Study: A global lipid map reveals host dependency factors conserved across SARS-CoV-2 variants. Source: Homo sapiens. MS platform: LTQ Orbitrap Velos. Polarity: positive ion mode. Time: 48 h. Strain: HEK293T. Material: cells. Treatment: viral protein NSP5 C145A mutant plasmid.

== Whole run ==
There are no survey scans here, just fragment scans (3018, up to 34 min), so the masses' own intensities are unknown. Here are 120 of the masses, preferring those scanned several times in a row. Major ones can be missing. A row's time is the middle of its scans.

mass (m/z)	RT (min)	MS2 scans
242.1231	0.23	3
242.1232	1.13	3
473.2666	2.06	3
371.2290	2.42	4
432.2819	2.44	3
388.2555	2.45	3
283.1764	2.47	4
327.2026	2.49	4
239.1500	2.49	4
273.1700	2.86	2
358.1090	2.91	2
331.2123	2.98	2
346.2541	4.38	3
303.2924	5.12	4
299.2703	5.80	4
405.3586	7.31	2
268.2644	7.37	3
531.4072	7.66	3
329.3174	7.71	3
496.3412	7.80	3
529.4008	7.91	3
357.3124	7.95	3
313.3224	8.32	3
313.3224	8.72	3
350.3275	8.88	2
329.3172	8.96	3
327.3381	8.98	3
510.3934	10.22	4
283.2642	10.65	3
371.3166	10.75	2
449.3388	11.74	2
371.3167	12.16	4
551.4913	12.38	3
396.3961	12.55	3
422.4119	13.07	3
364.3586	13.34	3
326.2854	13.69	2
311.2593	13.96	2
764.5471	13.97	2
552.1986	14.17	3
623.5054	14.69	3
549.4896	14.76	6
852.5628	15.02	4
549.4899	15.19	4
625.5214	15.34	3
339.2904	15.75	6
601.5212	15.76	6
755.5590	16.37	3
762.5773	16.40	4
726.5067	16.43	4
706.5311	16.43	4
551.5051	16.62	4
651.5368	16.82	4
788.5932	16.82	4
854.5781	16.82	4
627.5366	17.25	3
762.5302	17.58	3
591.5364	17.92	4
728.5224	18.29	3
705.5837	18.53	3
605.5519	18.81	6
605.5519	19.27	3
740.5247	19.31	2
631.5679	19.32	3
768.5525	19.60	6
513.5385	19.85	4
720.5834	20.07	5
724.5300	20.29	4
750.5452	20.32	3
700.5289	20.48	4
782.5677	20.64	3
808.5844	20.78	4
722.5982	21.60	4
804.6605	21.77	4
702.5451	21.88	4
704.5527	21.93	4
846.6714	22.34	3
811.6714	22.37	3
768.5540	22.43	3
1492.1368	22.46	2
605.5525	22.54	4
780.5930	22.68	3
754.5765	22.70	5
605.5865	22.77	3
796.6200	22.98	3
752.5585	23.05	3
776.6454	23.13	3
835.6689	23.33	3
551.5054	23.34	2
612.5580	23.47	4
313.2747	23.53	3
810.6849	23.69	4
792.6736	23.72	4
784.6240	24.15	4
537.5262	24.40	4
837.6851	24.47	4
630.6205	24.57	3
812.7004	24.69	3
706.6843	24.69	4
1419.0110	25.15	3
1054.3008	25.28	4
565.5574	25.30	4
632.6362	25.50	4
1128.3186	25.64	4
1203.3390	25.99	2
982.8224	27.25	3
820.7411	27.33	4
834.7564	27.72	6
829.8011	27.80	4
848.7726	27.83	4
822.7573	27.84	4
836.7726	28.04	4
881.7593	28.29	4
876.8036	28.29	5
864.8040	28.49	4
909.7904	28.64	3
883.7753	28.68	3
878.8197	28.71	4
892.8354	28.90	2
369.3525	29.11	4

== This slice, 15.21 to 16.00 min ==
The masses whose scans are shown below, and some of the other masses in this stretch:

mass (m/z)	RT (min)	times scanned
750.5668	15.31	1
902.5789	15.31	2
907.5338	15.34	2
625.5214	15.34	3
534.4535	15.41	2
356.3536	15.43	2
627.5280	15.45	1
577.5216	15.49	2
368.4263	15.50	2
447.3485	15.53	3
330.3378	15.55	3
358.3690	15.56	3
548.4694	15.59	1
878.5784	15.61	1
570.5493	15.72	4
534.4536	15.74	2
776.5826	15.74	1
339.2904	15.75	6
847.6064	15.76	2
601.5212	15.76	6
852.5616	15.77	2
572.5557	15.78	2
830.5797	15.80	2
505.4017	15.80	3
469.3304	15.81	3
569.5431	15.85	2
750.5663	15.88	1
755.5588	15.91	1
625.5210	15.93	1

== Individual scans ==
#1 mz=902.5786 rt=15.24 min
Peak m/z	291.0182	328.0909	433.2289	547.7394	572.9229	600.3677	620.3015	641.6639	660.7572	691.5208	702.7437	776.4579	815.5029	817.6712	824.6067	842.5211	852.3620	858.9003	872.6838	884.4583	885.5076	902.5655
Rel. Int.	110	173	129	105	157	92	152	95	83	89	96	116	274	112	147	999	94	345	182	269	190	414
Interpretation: Tentative composition C47H85NO13P+. A better scan would help confirm this.

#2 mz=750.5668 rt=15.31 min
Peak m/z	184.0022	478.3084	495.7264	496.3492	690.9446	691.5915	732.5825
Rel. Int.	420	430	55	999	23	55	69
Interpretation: Tentative composition C40H81NO9P+. A better scan would help confirm this.

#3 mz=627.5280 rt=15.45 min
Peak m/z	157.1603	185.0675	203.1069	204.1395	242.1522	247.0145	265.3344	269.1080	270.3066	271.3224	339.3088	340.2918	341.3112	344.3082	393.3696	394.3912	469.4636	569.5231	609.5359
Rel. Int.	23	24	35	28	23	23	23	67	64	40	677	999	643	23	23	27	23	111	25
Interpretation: Tentative composition C41H69O4+. What was isolated is the M+2 isotope of that ion.

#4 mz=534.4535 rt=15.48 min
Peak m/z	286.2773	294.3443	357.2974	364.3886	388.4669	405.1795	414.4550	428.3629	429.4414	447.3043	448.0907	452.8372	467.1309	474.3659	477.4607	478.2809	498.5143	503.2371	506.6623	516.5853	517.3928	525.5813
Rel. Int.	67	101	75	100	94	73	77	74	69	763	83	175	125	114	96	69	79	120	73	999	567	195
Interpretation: Tentative composition C33H60NO4+. A better scan would help confirm this. Some main peaks are unassigned, so the spectrum may be mixed.

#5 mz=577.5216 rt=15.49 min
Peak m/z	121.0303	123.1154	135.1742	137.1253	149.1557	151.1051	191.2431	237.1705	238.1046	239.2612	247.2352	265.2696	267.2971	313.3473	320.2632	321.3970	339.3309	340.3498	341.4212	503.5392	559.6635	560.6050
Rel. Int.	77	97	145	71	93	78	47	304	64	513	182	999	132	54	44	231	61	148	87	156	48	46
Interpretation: Composition C37H69O4+; not identified further. A better scan would help confirm this. Some main peaks are unassigned, so the spectrum may be mixed.

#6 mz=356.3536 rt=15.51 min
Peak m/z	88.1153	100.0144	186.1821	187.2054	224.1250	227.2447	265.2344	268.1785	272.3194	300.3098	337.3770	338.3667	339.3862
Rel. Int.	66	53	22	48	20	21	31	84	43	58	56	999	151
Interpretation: Tentative composition C22H46NO2+. Some main peaks are unassigned, so the spectrum may be mixed.

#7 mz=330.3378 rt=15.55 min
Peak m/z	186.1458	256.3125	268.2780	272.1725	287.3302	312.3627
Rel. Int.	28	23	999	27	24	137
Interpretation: Composition C20H44NO2+; not identified further.

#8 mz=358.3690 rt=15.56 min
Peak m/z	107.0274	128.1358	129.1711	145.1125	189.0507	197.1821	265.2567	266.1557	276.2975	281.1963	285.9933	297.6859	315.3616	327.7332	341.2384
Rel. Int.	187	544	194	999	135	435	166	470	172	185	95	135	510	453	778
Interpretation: Tentative composition C22H48NO2+.

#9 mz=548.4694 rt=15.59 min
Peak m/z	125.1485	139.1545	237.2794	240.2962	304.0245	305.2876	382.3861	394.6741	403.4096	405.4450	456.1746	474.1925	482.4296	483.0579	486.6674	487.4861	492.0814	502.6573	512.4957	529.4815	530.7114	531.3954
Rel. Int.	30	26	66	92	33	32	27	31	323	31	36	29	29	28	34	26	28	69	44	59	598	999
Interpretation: Tentative composition C34H62NO4+. A better scan would help confirm this. Some main peaks are unassigned, so the spectrum may be mixed.

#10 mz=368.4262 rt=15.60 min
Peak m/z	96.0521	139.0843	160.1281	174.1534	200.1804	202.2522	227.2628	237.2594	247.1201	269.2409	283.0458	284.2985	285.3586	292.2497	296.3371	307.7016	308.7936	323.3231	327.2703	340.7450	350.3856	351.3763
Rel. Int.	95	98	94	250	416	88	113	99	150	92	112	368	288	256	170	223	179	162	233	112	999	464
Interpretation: Tentative composition C25H54N+. Some main peaks are unassigned, so the spectrum may be mixed.

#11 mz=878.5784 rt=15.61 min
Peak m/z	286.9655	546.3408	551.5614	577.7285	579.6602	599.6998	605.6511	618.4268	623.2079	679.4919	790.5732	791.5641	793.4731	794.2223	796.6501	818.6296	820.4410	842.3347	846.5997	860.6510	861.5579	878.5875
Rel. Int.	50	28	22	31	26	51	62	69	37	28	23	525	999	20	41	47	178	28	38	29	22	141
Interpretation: Tentative composition C45H85NO13P+. A better scan would help confirm this.

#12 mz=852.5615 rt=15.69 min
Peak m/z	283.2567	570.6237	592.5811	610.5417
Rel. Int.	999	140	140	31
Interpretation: A weak lead: PI 34:2, C43H79O13P, [M+NH4]+. A better scan would help confirm this.

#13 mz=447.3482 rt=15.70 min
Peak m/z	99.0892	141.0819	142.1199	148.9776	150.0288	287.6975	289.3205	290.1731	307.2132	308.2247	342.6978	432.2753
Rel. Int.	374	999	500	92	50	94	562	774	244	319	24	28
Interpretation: Tentative composition C28H47O4+. A better scan would help confirm this. Some main peaks are unassigned, so the spectrum may be mixed.

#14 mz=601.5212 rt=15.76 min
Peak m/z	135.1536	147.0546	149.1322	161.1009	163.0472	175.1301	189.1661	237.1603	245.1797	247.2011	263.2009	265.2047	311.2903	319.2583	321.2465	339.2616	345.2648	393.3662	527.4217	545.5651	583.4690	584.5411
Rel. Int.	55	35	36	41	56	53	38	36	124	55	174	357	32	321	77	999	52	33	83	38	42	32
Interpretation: Tentative composition C39H69O4+. A better scan would help confirm this. Some main peaks are unassigned, so the spectrum may be mixed.

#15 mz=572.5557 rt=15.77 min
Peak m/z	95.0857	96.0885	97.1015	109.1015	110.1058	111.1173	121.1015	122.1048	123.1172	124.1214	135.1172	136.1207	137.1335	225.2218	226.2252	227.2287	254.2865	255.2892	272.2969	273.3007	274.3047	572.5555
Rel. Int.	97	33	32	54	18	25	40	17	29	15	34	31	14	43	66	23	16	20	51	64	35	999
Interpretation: Small ions: 135.1172 C10H15+, 123.1172 C9H15+, 121.1015 C9H13+, 111.1173 C8H15+, 109.1015 C8H13+, 97.1015 C7H13+, 95.0857 C7H11+.

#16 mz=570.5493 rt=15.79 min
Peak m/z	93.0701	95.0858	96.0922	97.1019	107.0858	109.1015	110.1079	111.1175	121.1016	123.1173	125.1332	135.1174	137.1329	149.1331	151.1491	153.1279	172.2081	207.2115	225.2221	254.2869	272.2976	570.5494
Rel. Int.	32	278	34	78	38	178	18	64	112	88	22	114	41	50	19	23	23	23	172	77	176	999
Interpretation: Small ions: 153.1279 C10H17O+, 151.1491 C11H19+, 149.1331 C11H17+, 137.1329 C10H17+, 135.1174 C10H15+, 125.1332 C9H17+, 123.1173 C9H15+, 121.1016 C9H13+, 111.1175 C8H15+, 109.1015 C8H13+, 107.0858 C8H11+, 97.1019 C7H13+, 95.0858 C7H11+, 93.0701 C7H9+.

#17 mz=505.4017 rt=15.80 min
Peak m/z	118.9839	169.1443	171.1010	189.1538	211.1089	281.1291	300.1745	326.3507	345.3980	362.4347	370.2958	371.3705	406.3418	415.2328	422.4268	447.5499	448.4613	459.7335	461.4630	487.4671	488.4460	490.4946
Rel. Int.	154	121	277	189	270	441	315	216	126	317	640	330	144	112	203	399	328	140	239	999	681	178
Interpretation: Tentative composition C30H53N2O4+. A better scan would help confirm this. Some main peaks are unassigned, so the spectrum may be mixed.

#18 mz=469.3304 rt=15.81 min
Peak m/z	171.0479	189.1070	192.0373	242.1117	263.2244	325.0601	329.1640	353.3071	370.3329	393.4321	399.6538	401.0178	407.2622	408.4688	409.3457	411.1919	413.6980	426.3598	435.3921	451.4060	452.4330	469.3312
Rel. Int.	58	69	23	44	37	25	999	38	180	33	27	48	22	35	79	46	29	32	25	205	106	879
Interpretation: Tentative composition C28H46NaO4+. This ion alone may not settle the call. Some main peaks are unassigned, so the spectrum may be mixed.

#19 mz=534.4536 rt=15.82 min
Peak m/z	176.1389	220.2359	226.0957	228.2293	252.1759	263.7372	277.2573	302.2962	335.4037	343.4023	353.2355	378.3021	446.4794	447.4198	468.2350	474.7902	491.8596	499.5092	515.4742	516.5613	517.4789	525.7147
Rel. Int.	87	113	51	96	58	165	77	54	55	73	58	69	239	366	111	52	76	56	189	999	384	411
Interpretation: Tentative composition C33H60NO4+. A better scan would help confirm this. Some main peaks are unassigned, so the spectrum may be mixed.

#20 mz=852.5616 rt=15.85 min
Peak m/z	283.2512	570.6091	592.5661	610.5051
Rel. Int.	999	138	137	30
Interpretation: Tentative composition C43H83NO13P+. A better scan would help confirm this.

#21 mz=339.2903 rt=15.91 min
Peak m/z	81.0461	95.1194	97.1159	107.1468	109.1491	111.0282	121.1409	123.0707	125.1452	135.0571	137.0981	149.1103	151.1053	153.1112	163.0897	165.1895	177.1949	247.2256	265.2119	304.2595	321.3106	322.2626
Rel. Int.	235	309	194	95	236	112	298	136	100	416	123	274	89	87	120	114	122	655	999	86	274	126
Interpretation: Tentative composition C21H39O3+. A better scan would help confirm this. Some main peaks are unassigned, so the spectrum may be mixed.

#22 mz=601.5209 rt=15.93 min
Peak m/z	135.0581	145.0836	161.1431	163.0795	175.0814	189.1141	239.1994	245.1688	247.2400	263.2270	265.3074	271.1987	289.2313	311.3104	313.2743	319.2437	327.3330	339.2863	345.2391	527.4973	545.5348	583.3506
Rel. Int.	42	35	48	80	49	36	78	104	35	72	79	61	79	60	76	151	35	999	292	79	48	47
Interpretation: Tentative composition C39H69O4+.

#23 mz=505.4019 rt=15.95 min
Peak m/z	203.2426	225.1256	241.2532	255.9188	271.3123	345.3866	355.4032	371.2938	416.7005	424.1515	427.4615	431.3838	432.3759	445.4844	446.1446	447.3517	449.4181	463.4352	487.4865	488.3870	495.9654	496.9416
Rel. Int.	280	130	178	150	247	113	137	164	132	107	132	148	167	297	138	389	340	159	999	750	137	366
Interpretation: Tentative composition C30H53N2O4+. A better scan would help confirm this. Some main peaks are unassigned, so the spectrum may be mixed.

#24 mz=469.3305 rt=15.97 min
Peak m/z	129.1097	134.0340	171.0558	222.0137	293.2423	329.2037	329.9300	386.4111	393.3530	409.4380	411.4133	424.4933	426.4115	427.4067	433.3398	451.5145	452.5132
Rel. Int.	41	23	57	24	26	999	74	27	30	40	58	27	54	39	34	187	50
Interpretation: Tentative composition C28H46NaO4+. This ion alone may not settle the call. Some main peaks are unassigned, so the spectrum may be mixed.

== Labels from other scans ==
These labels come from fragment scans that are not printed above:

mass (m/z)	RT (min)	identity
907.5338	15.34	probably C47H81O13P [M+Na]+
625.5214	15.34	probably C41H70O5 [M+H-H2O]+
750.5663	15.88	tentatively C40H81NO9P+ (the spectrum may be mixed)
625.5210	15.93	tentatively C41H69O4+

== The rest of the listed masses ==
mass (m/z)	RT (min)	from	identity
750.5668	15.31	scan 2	tentatively C40H81NO9P+
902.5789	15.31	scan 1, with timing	probably [M+NH4]+ of the molecule that gives 907.5338 (C47H81O13P)
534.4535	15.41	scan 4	tentatively C33H60NO4+ (the spectrum may be mixed)
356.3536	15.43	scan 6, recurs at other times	tentatively C22H46NO2+ (the spectrum may be mixed) (perhaps background, or a peak's tail)
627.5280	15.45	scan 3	perhaps an isotope peak of C41H69O4+
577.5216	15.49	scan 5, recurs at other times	probably C37H69O4+ (the spectrum may be mixed) (perhaps background, or a peak's tail)
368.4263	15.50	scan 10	tentatively C25H54N+ (the spectrum may be mixed)
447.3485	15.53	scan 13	tentatively C28H47O4+ (the spectrum may be mixed)
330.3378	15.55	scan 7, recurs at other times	probably C20H44NO2+ (perhaps background, or a peak's tail)
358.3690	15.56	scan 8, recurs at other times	tentatively C22H48NO2+ (perhaps background, or a peak's tail)
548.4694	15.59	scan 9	tentatively C34H62NO4+ (the spectrum may be mixed)
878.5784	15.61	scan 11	tentatively C45H85NO13P+
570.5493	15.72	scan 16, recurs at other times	no label (perhaps background, or a peak's tail)
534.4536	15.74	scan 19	tentatively C33H60NO4+ (the spectrum may be mixed)
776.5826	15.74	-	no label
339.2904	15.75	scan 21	tentatively C21H39O3+ (the spectrum may be mixed)
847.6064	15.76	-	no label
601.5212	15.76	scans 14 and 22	tentatively C39H69O4+ (the spectrum may be mixed)
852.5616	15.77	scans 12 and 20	tentatively PI 34:2, C43H79O13P [M+NH4]+
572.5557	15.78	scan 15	no label
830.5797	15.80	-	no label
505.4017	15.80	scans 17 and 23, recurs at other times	tentatively C30H53N2O4+ (the spectrum may be mixed) (perhaps background, or a peak's tail)
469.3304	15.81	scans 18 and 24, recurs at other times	tentatively C28H46NaO4+ (the spectrum may be mixed) (perhaps background, or a peak's tail)
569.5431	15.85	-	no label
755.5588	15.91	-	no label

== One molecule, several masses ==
- At 15.34 min, 2 masses probably come from one molecule, C47H81O13P: 907.5338 [M+Na]+ and 902.5789 [M+NH4]+.